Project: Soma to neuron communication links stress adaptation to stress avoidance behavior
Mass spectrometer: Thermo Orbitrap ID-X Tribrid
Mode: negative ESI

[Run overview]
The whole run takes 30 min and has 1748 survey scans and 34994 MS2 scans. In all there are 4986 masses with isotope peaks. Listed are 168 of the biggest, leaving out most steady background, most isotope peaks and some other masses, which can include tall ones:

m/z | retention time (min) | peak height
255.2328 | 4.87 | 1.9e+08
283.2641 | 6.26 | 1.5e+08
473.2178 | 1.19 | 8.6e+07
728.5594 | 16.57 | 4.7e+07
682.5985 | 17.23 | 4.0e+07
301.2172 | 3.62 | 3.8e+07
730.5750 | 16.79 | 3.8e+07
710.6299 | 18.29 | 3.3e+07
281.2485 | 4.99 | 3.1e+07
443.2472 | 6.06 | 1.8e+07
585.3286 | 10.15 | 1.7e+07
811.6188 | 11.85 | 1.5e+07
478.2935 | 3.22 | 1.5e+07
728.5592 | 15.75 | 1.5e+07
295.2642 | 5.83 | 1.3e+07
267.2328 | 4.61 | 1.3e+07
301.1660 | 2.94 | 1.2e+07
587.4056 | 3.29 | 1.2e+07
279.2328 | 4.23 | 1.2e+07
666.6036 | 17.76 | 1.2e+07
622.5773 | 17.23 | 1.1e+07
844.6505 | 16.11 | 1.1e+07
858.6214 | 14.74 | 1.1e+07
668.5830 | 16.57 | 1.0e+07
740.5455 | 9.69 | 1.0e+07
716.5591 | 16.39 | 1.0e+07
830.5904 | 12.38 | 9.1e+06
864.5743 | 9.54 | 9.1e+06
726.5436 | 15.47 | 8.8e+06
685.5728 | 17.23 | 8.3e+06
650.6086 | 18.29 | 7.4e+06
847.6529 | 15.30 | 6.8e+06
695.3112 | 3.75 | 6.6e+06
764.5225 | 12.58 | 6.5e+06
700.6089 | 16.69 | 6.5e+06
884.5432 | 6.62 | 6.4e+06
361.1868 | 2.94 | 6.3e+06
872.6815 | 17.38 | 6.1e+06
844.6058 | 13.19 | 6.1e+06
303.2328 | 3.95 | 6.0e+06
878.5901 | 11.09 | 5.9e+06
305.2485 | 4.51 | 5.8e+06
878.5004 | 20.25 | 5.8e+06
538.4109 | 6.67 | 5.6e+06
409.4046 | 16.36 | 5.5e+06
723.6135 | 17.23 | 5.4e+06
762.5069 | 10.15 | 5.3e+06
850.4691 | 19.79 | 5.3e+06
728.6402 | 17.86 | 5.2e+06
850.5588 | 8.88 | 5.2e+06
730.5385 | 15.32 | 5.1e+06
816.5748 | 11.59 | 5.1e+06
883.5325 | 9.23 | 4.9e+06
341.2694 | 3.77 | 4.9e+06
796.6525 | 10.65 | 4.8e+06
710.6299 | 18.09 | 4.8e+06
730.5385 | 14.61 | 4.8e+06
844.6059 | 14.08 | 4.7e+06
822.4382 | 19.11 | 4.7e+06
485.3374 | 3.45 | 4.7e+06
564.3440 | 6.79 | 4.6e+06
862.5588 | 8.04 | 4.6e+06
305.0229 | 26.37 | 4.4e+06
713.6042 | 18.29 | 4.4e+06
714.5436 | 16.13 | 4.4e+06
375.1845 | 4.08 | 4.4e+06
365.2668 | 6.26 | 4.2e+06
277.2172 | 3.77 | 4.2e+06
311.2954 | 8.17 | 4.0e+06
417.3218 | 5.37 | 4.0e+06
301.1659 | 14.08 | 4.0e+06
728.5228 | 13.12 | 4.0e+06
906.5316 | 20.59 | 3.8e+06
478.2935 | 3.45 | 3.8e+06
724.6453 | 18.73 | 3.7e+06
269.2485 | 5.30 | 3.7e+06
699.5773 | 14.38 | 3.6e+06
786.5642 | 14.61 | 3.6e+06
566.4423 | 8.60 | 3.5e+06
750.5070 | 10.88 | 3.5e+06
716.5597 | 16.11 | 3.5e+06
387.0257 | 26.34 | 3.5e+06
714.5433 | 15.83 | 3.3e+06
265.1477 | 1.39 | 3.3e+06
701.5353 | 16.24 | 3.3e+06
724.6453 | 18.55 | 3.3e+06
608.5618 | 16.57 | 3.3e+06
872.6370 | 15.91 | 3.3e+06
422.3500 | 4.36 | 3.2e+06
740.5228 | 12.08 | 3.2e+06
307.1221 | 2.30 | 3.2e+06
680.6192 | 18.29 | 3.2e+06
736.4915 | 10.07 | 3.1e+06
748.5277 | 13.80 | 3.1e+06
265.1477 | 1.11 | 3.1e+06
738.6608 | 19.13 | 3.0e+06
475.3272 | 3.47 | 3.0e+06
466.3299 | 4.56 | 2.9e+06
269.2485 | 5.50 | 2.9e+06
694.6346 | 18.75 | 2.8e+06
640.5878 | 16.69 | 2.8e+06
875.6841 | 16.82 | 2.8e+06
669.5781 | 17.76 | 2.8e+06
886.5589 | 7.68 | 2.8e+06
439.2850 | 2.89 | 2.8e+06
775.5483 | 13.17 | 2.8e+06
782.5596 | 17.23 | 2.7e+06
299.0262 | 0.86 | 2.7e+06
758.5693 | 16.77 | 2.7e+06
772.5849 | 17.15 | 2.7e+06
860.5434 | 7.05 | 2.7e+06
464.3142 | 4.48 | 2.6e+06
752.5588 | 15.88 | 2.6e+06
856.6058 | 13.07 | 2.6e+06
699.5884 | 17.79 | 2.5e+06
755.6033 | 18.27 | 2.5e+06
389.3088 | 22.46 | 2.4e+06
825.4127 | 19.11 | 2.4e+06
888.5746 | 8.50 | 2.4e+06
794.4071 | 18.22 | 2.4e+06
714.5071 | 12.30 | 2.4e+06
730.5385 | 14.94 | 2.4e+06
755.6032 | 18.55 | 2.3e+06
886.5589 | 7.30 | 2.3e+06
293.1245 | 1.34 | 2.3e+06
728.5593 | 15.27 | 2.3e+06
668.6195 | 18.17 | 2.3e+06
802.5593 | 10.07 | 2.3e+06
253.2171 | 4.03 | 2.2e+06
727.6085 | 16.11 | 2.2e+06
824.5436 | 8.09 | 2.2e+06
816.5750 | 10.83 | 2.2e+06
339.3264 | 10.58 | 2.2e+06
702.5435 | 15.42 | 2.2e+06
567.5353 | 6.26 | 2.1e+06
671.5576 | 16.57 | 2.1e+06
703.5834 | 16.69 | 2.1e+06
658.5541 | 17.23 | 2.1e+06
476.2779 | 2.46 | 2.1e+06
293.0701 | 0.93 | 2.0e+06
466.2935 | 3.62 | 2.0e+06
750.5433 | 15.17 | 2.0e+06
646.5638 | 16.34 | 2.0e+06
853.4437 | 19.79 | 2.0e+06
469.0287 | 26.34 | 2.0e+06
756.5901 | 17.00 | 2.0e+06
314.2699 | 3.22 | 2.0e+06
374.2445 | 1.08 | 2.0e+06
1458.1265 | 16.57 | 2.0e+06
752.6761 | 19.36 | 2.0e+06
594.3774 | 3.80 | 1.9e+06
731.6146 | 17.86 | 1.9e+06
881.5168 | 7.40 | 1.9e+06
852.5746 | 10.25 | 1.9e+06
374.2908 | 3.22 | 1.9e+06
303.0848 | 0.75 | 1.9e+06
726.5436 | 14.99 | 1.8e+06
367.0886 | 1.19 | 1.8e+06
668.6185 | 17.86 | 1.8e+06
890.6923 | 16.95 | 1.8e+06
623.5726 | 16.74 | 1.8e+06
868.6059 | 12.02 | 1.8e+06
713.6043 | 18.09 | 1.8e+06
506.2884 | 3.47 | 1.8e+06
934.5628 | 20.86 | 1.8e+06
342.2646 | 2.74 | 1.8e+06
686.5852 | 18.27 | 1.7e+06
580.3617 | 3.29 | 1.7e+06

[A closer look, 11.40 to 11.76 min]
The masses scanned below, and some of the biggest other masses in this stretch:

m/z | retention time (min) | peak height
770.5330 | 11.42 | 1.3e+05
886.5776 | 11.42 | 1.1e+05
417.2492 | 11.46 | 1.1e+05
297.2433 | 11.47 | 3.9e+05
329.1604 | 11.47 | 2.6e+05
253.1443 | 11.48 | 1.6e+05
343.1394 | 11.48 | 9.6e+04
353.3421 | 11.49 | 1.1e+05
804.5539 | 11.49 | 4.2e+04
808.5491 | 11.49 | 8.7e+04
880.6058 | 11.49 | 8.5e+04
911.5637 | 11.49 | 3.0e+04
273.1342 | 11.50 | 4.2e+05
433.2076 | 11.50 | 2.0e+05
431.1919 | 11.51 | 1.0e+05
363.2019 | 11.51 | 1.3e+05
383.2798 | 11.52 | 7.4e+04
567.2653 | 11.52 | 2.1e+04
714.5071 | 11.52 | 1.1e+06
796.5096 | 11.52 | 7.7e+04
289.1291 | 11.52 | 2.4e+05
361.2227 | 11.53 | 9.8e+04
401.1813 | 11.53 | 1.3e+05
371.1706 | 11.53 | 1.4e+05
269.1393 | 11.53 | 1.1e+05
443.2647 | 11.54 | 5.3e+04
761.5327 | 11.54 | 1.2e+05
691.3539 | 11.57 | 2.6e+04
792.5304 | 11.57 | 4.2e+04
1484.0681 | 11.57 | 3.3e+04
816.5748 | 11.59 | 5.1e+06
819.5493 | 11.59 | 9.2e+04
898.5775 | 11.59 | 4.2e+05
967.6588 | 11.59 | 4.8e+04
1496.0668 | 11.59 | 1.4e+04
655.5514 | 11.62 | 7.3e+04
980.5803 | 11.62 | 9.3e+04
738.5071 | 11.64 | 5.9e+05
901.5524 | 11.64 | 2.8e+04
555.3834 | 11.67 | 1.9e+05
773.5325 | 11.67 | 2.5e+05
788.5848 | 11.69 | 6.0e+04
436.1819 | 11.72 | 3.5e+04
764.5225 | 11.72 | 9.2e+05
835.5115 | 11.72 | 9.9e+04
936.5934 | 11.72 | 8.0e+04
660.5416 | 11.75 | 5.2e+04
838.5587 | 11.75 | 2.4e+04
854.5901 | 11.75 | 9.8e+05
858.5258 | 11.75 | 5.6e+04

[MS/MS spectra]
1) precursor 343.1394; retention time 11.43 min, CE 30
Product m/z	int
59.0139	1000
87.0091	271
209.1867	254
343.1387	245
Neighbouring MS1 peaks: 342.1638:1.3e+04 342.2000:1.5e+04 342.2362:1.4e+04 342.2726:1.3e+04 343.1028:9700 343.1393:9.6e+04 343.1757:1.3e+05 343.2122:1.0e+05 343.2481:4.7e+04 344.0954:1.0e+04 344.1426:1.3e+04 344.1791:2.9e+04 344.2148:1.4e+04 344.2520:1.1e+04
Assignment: Best ion formula, uncertain: C16H23O8-. Estimated probability 0.85. The spectrum may be mixed.
Assigned peaks: 343.1387: precursor | 87.0091: C3H3O3- | 59.0139: C2H3O2-

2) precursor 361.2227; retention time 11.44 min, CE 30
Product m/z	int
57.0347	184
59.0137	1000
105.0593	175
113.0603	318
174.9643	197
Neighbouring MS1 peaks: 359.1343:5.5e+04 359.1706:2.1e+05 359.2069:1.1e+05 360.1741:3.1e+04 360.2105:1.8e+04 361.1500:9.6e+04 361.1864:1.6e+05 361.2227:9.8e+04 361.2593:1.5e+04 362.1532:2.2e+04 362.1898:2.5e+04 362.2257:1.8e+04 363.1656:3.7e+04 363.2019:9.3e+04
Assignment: Composition C18H33O7-; not identified further. Estimated probability 0.98.
Assigned peaks: 113.0603: C6H9O2- | 59.0137: C2H3O2- | 57.0347: C3H5O-

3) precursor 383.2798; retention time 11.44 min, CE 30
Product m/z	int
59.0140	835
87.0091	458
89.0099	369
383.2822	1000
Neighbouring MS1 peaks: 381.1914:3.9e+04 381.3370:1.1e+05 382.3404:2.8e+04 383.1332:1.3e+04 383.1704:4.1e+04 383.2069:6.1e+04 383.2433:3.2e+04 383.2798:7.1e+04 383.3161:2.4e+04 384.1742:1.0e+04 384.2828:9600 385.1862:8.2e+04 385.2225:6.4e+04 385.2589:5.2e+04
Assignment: Composition C22H39O5-; not identified further. Estimated probability 0.96.
Assigned peaks: 383.2822: precursor | 87.0091: C3H3O3- | 59.0140: C2H3O2-

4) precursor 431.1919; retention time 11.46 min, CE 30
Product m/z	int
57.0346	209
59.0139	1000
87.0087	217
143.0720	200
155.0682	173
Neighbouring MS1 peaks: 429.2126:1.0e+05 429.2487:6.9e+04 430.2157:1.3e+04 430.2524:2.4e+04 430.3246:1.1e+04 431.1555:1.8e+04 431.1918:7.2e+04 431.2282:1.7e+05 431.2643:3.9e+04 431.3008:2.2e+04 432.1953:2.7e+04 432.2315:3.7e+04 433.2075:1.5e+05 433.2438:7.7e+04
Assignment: Composition C20H31O10-; not identified further. Estimated probability 0.93.
Assigned peaks: 143.0720: C7H11O3- | 87.0087: C3H3O3- | 59.0139: C2H3O2- | 57.0346: C3H5O-

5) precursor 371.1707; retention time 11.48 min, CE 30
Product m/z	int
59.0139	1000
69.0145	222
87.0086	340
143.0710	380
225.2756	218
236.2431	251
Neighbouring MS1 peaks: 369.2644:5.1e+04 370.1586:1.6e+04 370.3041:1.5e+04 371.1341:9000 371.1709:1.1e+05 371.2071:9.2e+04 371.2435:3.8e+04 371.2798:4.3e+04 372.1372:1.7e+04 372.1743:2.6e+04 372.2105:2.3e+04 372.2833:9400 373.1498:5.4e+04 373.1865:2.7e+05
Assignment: Composition C18H27O8-; not identified further. Estimated probability 0.98.
Assigned peaks: 143.0710: C7H11O3- | 87.0086: C3H3O3- | 59.0139: C2H3O2-

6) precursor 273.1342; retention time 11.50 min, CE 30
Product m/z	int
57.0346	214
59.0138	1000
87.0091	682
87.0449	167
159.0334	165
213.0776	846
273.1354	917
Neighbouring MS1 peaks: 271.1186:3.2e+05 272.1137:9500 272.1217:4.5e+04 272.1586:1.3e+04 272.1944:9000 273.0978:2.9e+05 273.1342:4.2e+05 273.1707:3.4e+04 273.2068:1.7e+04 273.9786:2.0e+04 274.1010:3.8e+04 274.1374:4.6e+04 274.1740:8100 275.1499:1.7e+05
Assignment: Composition C13H21O6-; not identified further. Estimated probability 1.00.
Assigned peaks: 273.1354: precursor | 213.0776: C10H13O5- | 87.0449: C4H7O2- | 87.0091: C3H3O3- | 59.0138: C2H3O2- | 57.0346: C3H5O-

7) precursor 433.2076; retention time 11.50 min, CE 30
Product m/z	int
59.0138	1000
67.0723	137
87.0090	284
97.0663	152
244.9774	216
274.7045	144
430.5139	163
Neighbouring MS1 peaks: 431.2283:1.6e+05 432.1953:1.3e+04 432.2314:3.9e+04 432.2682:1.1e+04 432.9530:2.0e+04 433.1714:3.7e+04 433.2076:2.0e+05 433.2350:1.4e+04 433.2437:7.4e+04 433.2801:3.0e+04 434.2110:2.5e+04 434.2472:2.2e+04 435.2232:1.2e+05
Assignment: Composition C20H33O10-; not identified further. A better scan would help confirm this. Estimated probability 0.95.
Assigned peaks: 97.0663: C6H9O- | 87.0090: C3H3O3- | 59.0138: C2H3O2-

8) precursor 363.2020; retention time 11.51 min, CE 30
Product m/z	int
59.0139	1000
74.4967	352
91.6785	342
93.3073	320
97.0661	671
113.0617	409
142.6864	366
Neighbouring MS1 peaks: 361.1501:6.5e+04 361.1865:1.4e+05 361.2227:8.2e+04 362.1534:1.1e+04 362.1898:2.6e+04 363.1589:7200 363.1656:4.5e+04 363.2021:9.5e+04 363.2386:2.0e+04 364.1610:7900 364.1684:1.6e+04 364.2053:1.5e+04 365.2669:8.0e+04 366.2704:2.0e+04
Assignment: Best ion formula, uncertain: C17H31O8-. Estimated probability 0.58.
Assigned peaks: 113.0617: C6H9O2- | 97.0661: C6H9O- | 59.0139: C2H3O2-

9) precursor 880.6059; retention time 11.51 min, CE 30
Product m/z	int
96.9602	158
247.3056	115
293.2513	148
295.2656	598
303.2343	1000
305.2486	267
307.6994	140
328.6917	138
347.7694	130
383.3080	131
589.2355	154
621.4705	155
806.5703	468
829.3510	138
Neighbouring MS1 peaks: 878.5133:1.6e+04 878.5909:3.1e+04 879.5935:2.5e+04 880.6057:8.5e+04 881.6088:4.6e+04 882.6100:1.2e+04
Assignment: PC 19:1_20:4, C47H84NO8P, [M+CH3COO]-; phosphatidylcholine by its class-specific fragments. Double-bond positions are not determined.
Assigned peaks: 806.5703: C46H81NO8P- | 305.2486: C20H33O2-

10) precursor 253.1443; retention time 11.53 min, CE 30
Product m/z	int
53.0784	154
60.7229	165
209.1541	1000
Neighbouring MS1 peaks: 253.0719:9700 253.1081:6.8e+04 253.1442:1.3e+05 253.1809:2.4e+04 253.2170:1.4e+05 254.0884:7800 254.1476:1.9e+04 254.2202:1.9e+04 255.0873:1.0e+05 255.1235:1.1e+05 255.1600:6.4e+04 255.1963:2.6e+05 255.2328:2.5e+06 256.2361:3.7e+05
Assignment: Ion C14H21O4-, likely [M-H]- of C14H22O4; structure open. Estimated probability 0.83. The spectrum may be mixed.
Assigned peaks: 209.1541: C13H21O2-

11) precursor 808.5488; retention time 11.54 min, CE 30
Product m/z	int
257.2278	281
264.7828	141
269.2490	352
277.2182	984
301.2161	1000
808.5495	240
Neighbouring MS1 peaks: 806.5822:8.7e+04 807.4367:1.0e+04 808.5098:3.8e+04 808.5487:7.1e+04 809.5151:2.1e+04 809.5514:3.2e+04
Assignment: Best ion formula, uncertain: C45H79NO9P-. Estimated probability 0.82. Likely class: Glycerophospholipids.
Assigned peaks: 808.5495: precursor | 277.2182: C18H29O2- | 269.2490: C17H33O2- | 257.2278: C19H29-

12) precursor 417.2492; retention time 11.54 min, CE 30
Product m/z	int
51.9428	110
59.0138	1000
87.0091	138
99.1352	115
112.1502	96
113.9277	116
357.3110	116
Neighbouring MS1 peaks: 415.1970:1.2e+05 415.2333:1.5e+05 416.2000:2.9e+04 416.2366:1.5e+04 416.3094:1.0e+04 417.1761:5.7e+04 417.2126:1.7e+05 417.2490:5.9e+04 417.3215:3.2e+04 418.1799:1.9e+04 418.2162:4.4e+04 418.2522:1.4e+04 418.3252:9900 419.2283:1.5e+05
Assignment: Composition C21H37O8-; not identified further. A better scan would help confirm this. Estimated probability 0.93. The spectrum may be mixed.
Assigned peaks: 87.0091: C3H3O3- | 59.0138: C2H3O2-

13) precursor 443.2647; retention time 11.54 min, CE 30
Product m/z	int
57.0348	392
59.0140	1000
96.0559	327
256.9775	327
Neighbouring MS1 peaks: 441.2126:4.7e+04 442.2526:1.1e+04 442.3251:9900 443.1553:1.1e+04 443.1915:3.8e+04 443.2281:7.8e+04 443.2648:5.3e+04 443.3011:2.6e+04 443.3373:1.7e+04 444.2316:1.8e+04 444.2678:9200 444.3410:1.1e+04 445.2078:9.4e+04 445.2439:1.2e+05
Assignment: Best ion formula, uncertain: C23H39O8-. A better scan would help confirm this. Estimated probability 0.85. The spectrum may be mixed.
Assigned peaks: 59.0140: C2H3O2- | 57.0348: C3H5O-

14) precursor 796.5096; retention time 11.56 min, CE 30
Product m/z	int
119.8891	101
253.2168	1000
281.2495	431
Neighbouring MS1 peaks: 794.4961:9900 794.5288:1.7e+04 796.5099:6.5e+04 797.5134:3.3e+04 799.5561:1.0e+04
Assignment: Best ion formula, uncertain: C41H76NNaO10P-. Another ion of the same compound would help confirm this. Estimated probability 0.57.
Assigned peaks: 281.2495: C18H33O2- | 253.2168: C16H29O2-

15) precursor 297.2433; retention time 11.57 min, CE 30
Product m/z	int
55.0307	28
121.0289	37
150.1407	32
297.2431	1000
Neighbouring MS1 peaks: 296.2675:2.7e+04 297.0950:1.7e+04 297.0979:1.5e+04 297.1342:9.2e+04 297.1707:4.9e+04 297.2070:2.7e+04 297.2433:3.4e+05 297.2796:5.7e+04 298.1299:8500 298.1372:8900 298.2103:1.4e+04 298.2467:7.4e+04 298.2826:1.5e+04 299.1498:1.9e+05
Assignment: Best ion formula, uncertain: C18H33O3-.

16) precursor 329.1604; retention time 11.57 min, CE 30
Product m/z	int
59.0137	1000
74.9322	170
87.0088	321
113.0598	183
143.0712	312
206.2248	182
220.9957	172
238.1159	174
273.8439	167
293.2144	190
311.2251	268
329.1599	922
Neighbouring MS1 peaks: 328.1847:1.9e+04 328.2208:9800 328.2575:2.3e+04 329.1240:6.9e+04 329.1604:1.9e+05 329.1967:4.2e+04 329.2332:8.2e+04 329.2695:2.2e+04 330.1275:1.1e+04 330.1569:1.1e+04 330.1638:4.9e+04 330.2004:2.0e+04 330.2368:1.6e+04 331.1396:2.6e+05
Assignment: Best ion formula, uncertain: C16H25O7-. A better scan would help confirm this. Estimated probability 0.88. The spectrum may be mixed.
Assigned peaks: 329.1599: precursor | 143.0712: C7H11O3- | 113.0598: C6H9O2- | 87.0088: C3H3O3- | 59.0137: C2H3O2-

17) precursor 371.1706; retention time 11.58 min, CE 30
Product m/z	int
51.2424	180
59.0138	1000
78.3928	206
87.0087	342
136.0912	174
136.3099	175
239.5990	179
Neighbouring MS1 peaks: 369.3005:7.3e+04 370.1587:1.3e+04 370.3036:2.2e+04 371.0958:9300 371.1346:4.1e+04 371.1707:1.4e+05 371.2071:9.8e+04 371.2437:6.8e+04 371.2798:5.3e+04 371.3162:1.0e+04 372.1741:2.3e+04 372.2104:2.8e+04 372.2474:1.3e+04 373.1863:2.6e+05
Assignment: Best ion formula, uncertain: C18H27O8-. Estimated probability 0.89. The spectrum may be mixed.
Assigned peaks: 87.0087: C3H3O3- | 59.0138: C2H3O2-

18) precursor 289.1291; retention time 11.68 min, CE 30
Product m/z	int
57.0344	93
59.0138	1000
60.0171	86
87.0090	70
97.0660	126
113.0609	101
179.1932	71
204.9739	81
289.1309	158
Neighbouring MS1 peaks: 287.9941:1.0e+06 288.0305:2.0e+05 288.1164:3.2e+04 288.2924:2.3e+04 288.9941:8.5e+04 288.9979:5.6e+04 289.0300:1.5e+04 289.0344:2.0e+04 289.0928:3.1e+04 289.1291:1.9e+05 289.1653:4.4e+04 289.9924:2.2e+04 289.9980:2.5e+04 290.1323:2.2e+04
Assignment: Best ion formula, uncertain: C13H21O7-. Estimated probability 0.77. The spectrum may be mixed.
Assigned peaks: 289.1309: precursor | 113.0609: C6H9O2- | 97.0660: C6H9O- | 87.0090: C3H3O3- | 59.0138: C2H3O2- | 57.0344: C3H5O-

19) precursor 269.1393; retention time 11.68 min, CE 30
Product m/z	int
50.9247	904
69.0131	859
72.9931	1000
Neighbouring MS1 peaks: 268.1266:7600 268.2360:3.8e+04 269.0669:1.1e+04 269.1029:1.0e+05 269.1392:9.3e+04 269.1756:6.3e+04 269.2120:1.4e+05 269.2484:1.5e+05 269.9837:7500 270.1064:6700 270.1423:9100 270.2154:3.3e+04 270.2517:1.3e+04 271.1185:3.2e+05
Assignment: Composition C14H21O5-; not identified further. A better scan would help confirm this. The spectrum may be mixed.

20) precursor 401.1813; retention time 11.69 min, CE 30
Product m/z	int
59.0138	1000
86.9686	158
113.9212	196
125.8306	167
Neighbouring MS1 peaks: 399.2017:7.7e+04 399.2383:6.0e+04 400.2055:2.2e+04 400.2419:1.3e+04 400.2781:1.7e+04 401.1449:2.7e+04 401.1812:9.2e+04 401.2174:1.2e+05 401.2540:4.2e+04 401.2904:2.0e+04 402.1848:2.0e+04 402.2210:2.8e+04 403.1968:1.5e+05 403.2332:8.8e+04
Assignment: Best ion formula, uncertain: C19H29O9-. Estimated probability 0.64. The spectrum may be mixed.
Assigned peaks: 59.0138: C2H3O2-

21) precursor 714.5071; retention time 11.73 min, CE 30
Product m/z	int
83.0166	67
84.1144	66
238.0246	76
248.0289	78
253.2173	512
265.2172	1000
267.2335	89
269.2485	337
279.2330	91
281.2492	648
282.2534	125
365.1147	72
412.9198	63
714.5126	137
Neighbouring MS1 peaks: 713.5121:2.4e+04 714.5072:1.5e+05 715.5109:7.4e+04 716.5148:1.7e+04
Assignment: Ion C39H73NO8P-, likely [M-H]- of C39H74NO8P; structure open. Estimated probability 0.98. Likely class: Glycerophospholipids.
Assigned peaks: 714.5126: precursor | 281.2492: C18H33O2- | 279.2330: C18H31O2- | 269.2485: C17H33O2- | 267.2335: C17H31O2- | 265.2172: C17H29O2- | 253.2173: C16H29O2-

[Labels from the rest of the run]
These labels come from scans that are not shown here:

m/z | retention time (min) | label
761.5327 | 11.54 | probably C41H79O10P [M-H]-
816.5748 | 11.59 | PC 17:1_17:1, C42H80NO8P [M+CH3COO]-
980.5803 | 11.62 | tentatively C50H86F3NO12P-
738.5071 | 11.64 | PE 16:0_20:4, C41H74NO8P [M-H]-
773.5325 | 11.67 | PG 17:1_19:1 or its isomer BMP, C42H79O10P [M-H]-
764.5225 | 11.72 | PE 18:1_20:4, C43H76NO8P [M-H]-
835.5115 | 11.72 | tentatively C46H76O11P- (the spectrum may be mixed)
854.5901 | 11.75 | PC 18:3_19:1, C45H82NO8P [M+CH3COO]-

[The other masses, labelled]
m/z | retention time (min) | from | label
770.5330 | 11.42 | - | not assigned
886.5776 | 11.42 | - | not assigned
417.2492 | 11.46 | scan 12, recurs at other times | probably C21H37O8- (the spectrum may be mixed) (perhaps background, or a peak's tail)
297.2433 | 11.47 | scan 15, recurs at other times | tentatively C18H33O3- (perhaps background, or a peak's tail)
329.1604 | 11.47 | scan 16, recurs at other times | tentatively C16H25O7- (the spectrum may be mixed) (perhaps background, or a peak's tail)
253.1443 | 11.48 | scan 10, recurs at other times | probably C14H22O4 [M-H]- (the spectrum may be mixed) (perhaps background, or a peak's tail)
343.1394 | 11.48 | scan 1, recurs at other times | tentatively C16H23O8- (the spectrum may be mixed) (perhaps background, or a peak's tail)
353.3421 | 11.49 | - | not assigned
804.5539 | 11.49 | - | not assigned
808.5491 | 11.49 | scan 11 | tentatively C45H79NO9P-
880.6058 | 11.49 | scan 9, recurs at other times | PC 19:1_20:4, C47H84NO8P [M+CH3COO]- (perhaps background, or a peak's tail)
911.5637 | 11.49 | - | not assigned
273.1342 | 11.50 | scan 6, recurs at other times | C13H21O6- (perhaps background, or a peak's tail)
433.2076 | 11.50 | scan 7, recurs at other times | probably C20H33O10- (perhaps background, or a peak's tail)
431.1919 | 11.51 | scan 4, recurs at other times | C20H31O10- (perhaps background, or a peak's tail)
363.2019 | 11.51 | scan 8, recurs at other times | tentatively C17H31O8- (perhaps background, or a peak's tail)
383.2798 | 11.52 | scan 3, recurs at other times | C22H39O5- (perhaps background, or a peak's tail)
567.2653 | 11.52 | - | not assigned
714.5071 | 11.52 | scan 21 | probably C39H74NO8P [M-H]-
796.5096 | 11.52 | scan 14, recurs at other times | tentatively C41H76NNaO10P- (perhaps background, or a peak's tail)
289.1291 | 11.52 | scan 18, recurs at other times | tentatively C13H21O7- (the spectrum may be mixed) (perhaps background, or a peak's tail)
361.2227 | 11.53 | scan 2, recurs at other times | C18H33O7- (perhaps background, or a peak's tail)
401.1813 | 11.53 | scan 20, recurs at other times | tentatively C19H29O9- (the spectrum may be mixed) (perhaps background, or a peak's tail)
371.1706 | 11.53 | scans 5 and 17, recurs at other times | C18H27O8- (perhaps background, or a peak's tail)
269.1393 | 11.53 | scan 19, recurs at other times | probably C14H21O5- (the spectrum may be mixed) (perhaps background, or a peak's tail)
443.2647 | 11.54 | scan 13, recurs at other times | tentatively C23H39O8- (the spectrum may be mixed) (perhaps background, or a peak's tail)
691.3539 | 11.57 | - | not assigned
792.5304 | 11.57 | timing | probably [M+Cl]- of the molecule that gives 816.5748 (PC 17:1_17:1)
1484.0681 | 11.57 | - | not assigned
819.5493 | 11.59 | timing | probably [M+NO3]- of the molecule that gives 816.5748 (PC 17:1_17:1)
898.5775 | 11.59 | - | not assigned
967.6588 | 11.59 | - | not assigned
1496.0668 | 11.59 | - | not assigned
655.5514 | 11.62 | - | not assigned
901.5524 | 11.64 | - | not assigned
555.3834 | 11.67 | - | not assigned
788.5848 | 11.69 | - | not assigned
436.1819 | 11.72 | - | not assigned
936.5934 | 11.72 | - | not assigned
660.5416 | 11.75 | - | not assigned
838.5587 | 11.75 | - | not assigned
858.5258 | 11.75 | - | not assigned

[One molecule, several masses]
- At 11.59 min, 3 masses probably come from one molecule, PC 17:1_17:1 (C42H80NO8P): 816.5748 [M+CH3COO]-, 792.5304 [M+Cl]- and 819.5493 [M+NO3]-.